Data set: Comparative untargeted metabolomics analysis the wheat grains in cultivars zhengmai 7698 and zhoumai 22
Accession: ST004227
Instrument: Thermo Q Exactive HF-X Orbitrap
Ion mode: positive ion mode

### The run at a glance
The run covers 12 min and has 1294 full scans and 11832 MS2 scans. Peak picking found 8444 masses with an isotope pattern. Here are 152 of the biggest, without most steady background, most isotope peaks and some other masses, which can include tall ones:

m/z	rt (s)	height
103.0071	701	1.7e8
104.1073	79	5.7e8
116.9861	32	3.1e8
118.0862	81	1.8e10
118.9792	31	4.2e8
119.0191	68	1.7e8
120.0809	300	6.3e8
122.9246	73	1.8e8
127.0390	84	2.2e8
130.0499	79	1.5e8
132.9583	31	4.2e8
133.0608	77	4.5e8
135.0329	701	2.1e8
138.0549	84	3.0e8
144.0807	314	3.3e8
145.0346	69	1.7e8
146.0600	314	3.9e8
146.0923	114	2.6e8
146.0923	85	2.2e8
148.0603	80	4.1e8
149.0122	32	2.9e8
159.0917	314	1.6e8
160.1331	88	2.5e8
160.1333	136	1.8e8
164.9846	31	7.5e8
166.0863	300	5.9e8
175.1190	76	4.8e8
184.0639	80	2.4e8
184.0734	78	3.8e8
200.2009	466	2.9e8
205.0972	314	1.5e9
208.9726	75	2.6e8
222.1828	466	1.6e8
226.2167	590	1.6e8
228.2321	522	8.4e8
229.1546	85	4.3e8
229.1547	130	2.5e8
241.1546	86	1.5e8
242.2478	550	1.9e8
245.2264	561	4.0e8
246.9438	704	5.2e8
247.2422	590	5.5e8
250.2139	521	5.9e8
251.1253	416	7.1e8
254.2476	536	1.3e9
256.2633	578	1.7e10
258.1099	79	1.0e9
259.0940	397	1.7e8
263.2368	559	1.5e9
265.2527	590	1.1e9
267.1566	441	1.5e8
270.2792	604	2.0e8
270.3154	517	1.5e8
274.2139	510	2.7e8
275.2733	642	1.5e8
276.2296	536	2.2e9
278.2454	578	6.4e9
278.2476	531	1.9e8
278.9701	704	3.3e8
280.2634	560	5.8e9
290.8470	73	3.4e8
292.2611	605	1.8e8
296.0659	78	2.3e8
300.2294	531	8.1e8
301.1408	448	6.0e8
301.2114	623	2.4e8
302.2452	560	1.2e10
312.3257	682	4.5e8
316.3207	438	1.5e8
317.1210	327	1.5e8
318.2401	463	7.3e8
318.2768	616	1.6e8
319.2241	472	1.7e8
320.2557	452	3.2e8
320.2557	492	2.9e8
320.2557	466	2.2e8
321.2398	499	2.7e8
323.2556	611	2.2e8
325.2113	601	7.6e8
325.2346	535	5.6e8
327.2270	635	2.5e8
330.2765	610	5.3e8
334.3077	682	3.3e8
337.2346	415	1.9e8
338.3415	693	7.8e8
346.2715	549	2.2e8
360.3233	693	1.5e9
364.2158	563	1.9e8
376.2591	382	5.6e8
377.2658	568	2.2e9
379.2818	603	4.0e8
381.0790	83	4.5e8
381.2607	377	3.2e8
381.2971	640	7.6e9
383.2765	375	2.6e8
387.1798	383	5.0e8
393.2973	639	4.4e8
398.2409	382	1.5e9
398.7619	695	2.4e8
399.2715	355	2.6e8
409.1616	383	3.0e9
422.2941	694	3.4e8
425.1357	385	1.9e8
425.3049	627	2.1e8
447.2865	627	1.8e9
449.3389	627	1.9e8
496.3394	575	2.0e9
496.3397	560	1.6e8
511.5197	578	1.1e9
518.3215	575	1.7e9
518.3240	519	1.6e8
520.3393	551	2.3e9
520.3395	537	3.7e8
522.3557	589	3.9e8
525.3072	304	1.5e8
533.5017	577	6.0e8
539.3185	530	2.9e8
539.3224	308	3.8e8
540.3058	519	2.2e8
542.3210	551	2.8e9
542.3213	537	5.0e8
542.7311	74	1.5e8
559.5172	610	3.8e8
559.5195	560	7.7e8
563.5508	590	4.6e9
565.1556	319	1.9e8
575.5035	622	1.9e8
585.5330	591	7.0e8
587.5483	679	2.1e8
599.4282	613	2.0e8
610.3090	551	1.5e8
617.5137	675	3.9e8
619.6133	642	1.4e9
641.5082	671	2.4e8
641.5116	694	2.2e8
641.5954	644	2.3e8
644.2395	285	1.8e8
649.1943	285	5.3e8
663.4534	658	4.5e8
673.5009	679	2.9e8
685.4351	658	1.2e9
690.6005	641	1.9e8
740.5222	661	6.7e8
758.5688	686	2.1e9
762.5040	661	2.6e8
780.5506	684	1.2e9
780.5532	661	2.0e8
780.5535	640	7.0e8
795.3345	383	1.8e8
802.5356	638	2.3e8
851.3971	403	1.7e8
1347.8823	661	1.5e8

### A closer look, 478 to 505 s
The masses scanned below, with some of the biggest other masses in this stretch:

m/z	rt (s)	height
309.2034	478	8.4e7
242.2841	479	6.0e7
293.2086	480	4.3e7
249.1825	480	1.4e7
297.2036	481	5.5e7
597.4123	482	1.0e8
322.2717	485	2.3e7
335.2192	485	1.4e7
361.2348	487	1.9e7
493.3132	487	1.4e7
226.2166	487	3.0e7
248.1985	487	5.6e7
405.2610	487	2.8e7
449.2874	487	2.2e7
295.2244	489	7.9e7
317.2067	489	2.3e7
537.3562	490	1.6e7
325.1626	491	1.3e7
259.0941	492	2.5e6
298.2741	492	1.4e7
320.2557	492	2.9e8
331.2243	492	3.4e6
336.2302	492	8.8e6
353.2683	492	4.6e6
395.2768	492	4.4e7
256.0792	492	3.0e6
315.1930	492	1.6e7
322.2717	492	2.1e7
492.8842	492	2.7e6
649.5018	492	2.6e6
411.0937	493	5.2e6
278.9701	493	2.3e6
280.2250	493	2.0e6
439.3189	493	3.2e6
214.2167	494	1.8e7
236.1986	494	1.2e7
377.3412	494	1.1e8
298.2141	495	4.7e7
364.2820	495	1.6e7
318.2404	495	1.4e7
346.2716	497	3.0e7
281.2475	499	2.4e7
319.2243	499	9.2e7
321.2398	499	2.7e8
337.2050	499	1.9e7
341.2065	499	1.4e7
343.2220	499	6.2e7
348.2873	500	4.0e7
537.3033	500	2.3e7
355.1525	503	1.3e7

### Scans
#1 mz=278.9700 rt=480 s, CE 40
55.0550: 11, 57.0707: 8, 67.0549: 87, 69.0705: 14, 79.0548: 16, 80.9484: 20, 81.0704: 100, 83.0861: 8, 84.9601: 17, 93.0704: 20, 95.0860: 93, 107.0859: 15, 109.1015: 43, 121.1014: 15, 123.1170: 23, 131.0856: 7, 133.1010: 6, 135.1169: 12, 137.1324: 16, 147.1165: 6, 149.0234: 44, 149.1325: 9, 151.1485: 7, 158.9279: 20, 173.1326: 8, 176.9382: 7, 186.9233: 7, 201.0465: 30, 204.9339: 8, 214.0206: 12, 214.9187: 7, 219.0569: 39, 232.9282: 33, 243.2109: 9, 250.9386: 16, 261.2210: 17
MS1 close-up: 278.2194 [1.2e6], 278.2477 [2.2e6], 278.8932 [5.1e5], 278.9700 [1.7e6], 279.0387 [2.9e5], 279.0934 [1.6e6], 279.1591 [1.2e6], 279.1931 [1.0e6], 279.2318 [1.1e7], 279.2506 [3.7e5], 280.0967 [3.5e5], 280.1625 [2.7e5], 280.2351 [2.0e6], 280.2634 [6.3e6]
Precursor loses C2H6O to 232.9282. By mass alone: 69.0705 C5H9+, 67.0549 C5H7+, 57.0707 C4H9+, 55.0550 C4H7+. The spectrum may be mixed.

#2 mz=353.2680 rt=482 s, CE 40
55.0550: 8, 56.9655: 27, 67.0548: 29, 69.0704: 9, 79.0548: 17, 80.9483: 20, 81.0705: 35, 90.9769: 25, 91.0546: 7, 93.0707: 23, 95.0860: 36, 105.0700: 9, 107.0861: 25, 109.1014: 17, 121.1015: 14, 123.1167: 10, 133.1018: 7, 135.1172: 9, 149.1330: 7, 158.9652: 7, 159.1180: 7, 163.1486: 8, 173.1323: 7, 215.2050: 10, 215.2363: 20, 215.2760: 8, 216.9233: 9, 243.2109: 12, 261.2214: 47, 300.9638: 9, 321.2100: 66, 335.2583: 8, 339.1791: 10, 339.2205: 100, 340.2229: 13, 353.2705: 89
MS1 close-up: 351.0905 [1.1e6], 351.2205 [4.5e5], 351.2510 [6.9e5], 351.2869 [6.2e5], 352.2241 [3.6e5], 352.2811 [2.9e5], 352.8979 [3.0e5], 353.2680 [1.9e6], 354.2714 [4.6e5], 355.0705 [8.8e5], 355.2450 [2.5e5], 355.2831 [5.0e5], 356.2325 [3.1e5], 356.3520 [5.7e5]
Best ion formula, uncertain: C21H37O4+.

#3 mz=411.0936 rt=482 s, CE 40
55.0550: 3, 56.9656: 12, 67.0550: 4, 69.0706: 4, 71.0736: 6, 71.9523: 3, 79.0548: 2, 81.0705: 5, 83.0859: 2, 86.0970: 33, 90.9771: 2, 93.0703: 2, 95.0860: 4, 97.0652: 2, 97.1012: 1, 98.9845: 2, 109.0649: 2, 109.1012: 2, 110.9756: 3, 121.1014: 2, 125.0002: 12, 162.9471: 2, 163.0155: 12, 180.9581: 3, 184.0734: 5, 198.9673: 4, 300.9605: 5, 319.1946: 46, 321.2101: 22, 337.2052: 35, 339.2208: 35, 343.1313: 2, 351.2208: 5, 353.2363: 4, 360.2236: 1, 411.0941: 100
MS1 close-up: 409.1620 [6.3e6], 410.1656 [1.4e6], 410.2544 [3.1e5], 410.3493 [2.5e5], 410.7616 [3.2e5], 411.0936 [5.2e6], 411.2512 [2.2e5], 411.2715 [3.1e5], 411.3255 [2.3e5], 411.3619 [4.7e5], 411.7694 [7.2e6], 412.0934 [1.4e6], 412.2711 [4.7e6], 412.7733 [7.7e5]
By mass alone: 95.0860 C7H11+, 86.0970 C5H12N+, 83.0859 C6H11+, 81.0705 C6H9+, 69.0706 C5H9+, 67.0550 C5H7+, 55.0550 C4H7+. The spectrum may be mixed.

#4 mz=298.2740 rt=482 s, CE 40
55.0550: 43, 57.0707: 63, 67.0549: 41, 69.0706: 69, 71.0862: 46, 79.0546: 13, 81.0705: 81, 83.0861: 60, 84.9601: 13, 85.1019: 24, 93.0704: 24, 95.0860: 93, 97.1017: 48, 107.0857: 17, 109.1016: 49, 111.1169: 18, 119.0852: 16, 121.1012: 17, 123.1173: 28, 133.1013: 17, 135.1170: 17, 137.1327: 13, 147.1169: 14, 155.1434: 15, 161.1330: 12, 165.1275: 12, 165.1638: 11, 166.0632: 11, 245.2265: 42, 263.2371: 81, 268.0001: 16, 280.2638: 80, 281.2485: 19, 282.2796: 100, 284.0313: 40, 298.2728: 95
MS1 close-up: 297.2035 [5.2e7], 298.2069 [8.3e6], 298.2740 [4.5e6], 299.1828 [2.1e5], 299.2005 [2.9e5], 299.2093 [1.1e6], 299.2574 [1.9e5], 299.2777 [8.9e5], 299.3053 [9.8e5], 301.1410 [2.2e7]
Composition C18H36NO2+; not identified further. The spectrum may be mixed.
Assigned peaks:
55.0550 C4H7+
57.0707 C4H9+
67.0549 C5H7+
69.0706 C5H9+
71.0862 C5H11+
79.0546 C6H7+
81.0705 C6H9+
83.0861 C6H11+
85.1019 C6H13+
93.0704 C7H9+
95.0860 C7H11+
97.1017 C7H13+
107.0857 C8H11+
109.1016 C8H13+
111.1169 C8H15+
119.0852 C9H11+
121.1012 C9H13+
123.1173 C9H15+
133.1013 C10H13+
135.1170 C10H15+
137.1327 C10H17+
147.1169 C11H15+
155.1434 C10H19O+
161.1330 C12H17+
165.1638 C12H21+
245.2265 C18H29+
263.2371 C18H31O+
280.2638 C18H34NO+
281.2485 C18H33O2+
298.2728 C18H36NO2+ precursor

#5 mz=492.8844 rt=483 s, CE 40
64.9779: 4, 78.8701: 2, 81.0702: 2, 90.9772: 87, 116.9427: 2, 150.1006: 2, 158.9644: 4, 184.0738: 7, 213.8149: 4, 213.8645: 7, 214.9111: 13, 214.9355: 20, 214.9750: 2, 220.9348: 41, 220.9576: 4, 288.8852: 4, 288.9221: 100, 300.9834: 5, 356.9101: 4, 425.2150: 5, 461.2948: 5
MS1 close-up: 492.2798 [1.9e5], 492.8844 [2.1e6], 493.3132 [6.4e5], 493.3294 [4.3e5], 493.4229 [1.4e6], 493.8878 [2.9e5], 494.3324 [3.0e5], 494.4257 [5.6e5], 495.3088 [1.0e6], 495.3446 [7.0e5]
Reads as inorganic or metal-containing ion. The spectrum may be mixed.

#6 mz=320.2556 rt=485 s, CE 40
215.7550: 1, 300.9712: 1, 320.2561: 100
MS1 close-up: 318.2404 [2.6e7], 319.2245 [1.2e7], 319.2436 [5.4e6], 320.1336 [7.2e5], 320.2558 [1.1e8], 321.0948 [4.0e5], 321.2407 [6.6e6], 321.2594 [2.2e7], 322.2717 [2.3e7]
Elutes with scan 4, and the two masses fit one molecule, C18H35NO2, as [M+H]+ there and [M+Na]+ here. So this ion is probably C18H35NNaO2+.

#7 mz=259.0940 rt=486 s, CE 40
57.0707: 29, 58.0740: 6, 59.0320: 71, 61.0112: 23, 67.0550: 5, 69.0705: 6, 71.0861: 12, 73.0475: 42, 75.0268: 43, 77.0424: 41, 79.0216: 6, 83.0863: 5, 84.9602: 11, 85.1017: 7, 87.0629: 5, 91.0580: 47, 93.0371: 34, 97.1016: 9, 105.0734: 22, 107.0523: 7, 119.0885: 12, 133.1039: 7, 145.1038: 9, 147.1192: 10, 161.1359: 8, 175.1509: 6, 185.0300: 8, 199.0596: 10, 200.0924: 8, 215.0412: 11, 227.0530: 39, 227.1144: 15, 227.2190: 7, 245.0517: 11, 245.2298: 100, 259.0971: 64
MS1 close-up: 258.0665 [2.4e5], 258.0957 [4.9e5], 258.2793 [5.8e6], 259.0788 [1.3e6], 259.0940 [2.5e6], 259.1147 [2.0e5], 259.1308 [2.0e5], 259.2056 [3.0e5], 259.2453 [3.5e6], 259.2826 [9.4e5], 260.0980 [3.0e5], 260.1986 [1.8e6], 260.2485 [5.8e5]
By mass alone: 97.1016 C7H13+, 85.1017 C6H13+, 71.0861 C5H11+, 69.0705 C5H9+, 57.0707 C4H9+. The spectrum may be mixed.

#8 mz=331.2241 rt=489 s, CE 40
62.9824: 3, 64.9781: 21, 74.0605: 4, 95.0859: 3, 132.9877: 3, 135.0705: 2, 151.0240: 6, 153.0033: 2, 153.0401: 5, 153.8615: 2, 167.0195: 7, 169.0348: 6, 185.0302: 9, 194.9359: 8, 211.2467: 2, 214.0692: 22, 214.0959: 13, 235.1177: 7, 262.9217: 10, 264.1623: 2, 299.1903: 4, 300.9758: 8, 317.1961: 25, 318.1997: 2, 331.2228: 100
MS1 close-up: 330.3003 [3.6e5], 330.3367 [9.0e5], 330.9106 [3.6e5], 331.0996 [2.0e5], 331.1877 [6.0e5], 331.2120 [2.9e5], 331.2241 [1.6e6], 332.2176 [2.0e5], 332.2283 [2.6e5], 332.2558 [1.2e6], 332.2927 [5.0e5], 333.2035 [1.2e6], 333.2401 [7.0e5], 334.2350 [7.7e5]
By mass alone: 95.0859 C7H11+, 74.0605 C3H8NO+.

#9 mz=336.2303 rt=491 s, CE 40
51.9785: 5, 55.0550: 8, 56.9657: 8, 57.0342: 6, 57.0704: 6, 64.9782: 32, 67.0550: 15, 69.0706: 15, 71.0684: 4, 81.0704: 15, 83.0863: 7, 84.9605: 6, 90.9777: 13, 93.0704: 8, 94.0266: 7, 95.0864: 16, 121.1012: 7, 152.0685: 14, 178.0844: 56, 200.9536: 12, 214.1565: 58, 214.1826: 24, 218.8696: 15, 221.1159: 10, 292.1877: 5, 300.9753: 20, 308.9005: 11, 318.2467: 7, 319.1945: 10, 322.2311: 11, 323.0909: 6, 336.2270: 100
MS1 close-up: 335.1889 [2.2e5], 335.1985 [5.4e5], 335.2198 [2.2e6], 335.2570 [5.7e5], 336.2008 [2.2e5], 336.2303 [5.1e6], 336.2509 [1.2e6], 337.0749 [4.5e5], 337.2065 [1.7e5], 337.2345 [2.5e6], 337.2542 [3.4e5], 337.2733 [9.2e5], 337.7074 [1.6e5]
Appears at about the same time as scan 4, and together they fit one molecule, C18H35NO2, as [M+H]+ there and [M+K]+ here. Without that clue: By mass alone: 121.1012 C9H13+, 95.0864 C7H11+, 93.0704 C7H9+, 83.0863 C6H11+, 81.0704 C6H9+, 69.0706 C5H9+, 67.0550 C5H7+, 57.0704 C4H9+, 57.0342 C3H5O+, 55.0550 C4H7+.

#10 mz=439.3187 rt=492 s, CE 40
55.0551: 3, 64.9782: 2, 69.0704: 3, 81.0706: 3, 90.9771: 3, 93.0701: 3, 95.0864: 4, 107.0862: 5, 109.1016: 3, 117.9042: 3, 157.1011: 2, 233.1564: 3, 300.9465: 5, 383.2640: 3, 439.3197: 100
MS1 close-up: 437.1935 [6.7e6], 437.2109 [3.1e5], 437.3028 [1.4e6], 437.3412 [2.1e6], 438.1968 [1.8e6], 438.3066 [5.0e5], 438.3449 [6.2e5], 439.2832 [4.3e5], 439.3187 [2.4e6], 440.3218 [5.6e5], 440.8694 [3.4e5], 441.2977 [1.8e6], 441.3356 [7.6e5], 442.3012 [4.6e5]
Best ion formula, uncertain: C27H44NaO3+.
Candidates for C27H44O3 [M+Na]+, with the chance of each:
Secalciferol, C=C1CCC(O)CC1=CC=C1CCCC2(C)C1CCC2C(C)CCC(O)C(C)(C)O, p=36%
6-hydroperoxy-9,10-seco-4,7,10(19)-cholestatrien-3-ol, C=C1CCC(O)C=C1C(C=C1CCCC2(C)C1CCC2C(C)CCCC(C)C)OO, p=5%
5alpha,8alpha-epidioxycholest-6-en-3beta-ol, CC(C)CCCC(C)C1CCC2C1(C)CCC1C23C=CC2(CC(O)CCC12C)OO3, p=5%
other, p=54%
Assigned peaks:
55.0551 C4H7+
69.0704 C5H9+
81.0706 C6H9+
93.0701 C7H9+
95.0864 C7H11+
107.0862 C8H11+
109.1016 C8H13+
157.1011 C12H13+
439.3197 C27H44NaO3+ precursor

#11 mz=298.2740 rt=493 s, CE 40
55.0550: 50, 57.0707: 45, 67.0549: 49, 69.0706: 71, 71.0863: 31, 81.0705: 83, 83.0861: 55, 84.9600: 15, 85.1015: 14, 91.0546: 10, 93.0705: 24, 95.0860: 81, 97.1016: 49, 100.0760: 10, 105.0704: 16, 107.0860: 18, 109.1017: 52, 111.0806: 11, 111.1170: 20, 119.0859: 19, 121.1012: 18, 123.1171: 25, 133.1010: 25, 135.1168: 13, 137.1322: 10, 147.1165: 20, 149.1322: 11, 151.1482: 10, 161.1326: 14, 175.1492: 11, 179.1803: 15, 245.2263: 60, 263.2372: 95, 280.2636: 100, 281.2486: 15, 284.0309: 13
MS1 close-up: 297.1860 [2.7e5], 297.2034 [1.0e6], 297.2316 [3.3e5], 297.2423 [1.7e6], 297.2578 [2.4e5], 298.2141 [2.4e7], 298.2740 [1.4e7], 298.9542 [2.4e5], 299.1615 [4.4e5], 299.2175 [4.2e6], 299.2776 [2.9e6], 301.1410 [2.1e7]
Composition C18H36NO2+; not identified further.
Candidates for C18H35NO2 [M+H]+, with the chance of each:
8-(3-octylaziridin-2-yl)octanoic acid, CCCCCCCCC1NC1CCCCCCCC(=O)O, p=7%
12-aminooctadec-9-enoic acid, CCCCCCC(N)CC=CCCCCCCCC(=O)O, p=6%
other, p=87%
Assigned peaks:
55.0550 C4H7+
57.0707 C4H9+
67.0549 C5H7+
69.0706 C5H9+
71.0863 C5H11+
81.0705 C6H9+
83.0861 C6H11+
85.1015 C6H13+
91.0546 C7H7+
93.0705 C7H9+
95.0860 C7H11+
97.1016 C7H13+
100.0760 C5H10NO+
105.0704 C8H9+
107.0860 C8H11+
109.1017 C8H13+
111.0806 C7H11O+
111.1170 C8H15+
119.0859 C9H11+
121.1012 C9H13+
123.1171 C9H15+
133.1010 C10H13+
135.1168 C10H15+
137.1322 C10H17+
147.1165 C11H15+
149.1322 C11H17+
151.1482 C11H19+
161.1326 C12H17+
179.1803 C13H23+
245.2263 C18H29+
263.2372 C18H31O+
280.2636 C18H34NO+
281.2486 C18H33O2+

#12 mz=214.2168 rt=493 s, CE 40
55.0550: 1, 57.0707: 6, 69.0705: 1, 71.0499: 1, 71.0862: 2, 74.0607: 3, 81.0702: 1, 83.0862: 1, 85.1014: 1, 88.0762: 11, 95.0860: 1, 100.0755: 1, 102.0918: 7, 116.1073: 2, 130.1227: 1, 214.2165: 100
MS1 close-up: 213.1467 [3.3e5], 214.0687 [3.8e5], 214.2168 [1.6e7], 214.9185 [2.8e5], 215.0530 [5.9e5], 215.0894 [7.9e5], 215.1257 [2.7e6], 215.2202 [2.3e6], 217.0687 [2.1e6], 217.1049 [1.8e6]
Composition C13H28NO+; not identified further. Class: Fatty Acyls.
Assigned peaks:
55.0550 C4H7+
57.0707 C4H9+
69.0705 C5H9+
71.0499 C4H7O+
71.0862 C5H11+
74.0607 C3H8NO+
81.0702 C6H9+
83.0862 C6H11+
85.1014 C6H13+
88.0762 C4H10NO+
95.0860 C7H11+
100.0755 C5H10NO+
102.0918 C5H12NO+
116.1073 C6H14NO+
130.1227 C7H16NO+
214.2165 C13H28NO+ precursor

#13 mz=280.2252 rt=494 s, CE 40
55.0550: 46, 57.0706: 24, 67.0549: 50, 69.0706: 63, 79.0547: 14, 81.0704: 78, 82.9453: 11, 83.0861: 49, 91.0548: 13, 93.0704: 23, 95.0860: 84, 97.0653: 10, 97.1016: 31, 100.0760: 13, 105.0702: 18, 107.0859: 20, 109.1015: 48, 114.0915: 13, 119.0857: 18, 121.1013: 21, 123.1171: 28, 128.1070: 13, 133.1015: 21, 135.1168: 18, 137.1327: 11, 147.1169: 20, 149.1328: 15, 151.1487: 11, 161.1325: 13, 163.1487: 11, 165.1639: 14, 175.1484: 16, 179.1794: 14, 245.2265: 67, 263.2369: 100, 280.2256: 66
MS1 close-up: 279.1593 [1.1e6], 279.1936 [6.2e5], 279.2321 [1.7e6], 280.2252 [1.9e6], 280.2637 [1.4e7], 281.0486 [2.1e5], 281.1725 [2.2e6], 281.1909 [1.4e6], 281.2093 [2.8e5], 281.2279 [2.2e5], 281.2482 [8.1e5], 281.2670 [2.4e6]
Best ion formula, uncertain: C15H31NNaO2+. The spectrum may be mixed.
Assigned peaks:
55.0550 C4H7+
57.0706 C4H9+
67.0549 C5H7+
69.0706 C5H9+
79.0547 C6H7+
81.0704 C6H9+
83.0861 C6H11+
91.0548 C7H7+
93.0704 C7H9+
95.0860 C7H11+
97.0653 C6H9O+
97.1016 C7H13+
100.0760 C5H10NO+
105.0702 C8H9+
107.0859 C8H11+
109.1015 C8H13+
114.0915 C6H12NO+
119.0857 C9H11+
121.1013 C9H13+
123.1171 C9H15+
128.1070 C7H14NO+
133.1015 C10H13+
135.1168 C10H15+
137.1327 C10H17+
147.1169 C11H15+
149.1328 C11H17+
151.1487 C11H19+
161.1325 C12H17+
163.1487 C12H19+
165.1639 C12H21+
175.1484 C13H19+
179.1794 C13H23+
280.2256 C15H31NNaO2+ precursor

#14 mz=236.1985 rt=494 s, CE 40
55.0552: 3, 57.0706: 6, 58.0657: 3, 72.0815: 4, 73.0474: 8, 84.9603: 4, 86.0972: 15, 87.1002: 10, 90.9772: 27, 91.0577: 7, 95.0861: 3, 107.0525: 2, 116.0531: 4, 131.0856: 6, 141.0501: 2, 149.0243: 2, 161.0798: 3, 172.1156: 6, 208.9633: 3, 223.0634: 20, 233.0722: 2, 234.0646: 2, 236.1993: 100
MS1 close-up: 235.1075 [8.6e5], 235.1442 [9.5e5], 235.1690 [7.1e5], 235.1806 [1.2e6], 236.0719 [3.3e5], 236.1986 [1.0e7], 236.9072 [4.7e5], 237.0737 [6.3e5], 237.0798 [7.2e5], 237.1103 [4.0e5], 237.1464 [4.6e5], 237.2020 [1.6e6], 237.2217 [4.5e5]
Composition C13H27NNaO+; not identified further. Another ion of the same compound would help confirm this.

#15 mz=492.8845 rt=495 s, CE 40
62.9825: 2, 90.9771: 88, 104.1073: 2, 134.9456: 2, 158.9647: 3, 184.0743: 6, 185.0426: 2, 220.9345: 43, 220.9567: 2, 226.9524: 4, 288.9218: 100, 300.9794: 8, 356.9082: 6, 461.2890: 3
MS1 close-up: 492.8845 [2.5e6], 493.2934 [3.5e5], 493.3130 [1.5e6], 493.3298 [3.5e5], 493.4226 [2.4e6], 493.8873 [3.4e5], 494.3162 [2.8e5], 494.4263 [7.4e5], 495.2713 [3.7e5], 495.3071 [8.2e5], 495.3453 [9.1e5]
Reads as inorganic or metal-containing ion. The spectrum may be mixed.

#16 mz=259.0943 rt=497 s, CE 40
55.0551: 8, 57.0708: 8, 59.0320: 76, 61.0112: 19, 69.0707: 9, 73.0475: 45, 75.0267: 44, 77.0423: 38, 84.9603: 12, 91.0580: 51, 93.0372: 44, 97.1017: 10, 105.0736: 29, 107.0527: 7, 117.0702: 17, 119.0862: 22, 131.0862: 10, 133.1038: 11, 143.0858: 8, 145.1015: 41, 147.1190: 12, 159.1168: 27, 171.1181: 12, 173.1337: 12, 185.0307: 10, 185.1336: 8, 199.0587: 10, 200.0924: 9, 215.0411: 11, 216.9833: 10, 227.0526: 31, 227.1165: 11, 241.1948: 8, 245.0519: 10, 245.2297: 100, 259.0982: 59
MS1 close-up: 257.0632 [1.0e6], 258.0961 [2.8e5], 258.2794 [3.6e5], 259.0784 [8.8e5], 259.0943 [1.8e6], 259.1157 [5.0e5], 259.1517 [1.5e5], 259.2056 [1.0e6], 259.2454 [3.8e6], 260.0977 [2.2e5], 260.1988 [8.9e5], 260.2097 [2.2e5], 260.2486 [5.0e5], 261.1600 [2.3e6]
By mass alone: 159.1168 C12H15+, 145.1015 C11H13+, 143.0858 C11H11+, 131.0862 C10H11+, 119.0862 C9H11+, 117.0702 C9H9+, 97.1017 C7H13+, 69.0707 C5H9+, 55.0551 C4H7+. The spectrum may be mixed.

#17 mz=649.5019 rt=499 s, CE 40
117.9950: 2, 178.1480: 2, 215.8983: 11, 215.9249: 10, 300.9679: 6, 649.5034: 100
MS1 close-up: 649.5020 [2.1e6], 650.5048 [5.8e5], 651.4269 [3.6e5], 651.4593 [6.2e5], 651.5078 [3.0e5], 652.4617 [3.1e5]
Reads as inorganic or metal-containing ion.

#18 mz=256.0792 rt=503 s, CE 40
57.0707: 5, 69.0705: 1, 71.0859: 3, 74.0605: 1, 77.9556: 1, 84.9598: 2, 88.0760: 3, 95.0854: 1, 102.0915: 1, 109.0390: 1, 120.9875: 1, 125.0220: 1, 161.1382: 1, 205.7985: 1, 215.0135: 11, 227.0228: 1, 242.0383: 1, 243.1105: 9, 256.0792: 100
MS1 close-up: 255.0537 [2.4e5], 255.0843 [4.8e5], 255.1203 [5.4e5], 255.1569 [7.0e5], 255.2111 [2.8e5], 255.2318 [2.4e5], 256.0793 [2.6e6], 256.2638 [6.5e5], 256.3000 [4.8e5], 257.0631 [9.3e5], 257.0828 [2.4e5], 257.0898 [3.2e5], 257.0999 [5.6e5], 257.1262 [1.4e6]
By mass alone: 102.0915 C5H12NO+, 88.0760 C4H10NO+, 74.0605 C3H8NO+, 71.0859 C5H11+, 69.0705 C5H9+, 57.0707 C4H9+.

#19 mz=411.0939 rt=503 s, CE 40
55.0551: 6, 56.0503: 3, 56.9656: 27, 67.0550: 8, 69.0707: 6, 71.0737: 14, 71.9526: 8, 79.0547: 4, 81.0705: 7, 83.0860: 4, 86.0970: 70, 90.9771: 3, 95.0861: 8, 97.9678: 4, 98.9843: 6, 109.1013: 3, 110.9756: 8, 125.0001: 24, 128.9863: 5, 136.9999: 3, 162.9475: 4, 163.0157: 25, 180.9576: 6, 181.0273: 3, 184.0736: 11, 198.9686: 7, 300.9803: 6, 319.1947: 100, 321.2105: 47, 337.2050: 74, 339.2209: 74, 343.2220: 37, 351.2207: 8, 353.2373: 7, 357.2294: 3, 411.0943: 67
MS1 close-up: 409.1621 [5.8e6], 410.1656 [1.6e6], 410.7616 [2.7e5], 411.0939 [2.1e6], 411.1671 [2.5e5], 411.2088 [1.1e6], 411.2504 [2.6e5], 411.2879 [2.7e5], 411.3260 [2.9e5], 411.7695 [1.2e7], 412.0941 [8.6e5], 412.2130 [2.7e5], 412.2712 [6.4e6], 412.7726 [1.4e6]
By mass alone: 95.0861 C7H11+, 86.0970 C5H12N+, 81.0705 C6H9+, 69.0707 C5H9+, 67.0550 C5H7+, 55.0551 C4H7+. The spectrum may be mixed.

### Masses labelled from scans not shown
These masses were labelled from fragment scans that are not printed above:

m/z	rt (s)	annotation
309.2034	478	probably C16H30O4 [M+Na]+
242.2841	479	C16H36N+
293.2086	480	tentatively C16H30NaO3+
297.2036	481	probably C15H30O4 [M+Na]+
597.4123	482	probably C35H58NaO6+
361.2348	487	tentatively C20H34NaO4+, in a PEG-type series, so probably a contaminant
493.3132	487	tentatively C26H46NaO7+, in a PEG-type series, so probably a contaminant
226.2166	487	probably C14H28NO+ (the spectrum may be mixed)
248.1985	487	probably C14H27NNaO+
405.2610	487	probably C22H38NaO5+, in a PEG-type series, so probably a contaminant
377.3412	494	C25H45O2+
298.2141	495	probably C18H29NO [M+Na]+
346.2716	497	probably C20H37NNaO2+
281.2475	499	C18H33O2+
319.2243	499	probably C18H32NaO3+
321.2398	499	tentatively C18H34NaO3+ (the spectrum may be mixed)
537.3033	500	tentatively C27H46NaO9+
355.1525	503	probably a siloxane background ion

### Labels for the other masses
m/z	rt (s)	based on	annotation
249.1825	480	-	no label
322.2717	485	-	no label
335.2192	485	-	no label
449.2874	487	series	likely a PEG-type polymer or detergent, one of a series 44.026 Da apart in neutral mass
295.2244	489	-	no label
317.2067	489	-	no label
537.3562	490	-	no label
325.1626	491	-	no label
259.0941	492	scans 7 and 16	no label
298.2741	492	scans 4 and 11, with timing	probably [M+H]+ of the molecule that gives 320.2557 (C18H35NO2)
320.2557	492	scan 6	probably C18H35NNaO2+, which with 298.2741 and 336.2302 fits [M+Na]+ of C18H35NO2
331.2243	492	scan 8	no label
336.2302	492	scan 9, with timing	probably [M+K]+ of the molecule that gives 320.2557 (C18H35NO2)
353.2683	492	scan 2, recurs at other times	tentatively C21H37O4+ (perhaps background, or a peak's tail)
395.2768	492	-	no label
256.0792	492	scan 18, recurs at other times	no label (perhaps background, or a peak's tail)
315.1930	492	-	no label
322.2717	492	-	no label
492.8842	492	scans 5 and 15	probably an inorganic or metal-containing ion
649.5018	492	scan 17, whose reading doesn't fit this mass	no label
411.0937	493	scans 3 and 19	no label
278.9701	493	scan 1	no label
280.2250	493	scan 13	tentatively C15H31NNaO2+ (the spectrum may be mixed)
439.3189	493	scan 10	tentatively C27H44NaO3+
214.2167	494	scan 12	C13H28NO+
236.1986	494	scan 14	probably C13H27NNaO+
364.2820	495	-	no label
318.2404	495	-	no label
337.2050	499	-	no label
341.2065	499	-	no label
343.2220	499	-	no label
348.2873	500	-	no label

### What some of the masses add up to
- At 492 s, 3 masses probably come from one molecule, C18H35NO2: 320.2557 [M+Na]+, 298.2741 [M+H]+ and 336.2302 [M+K]+.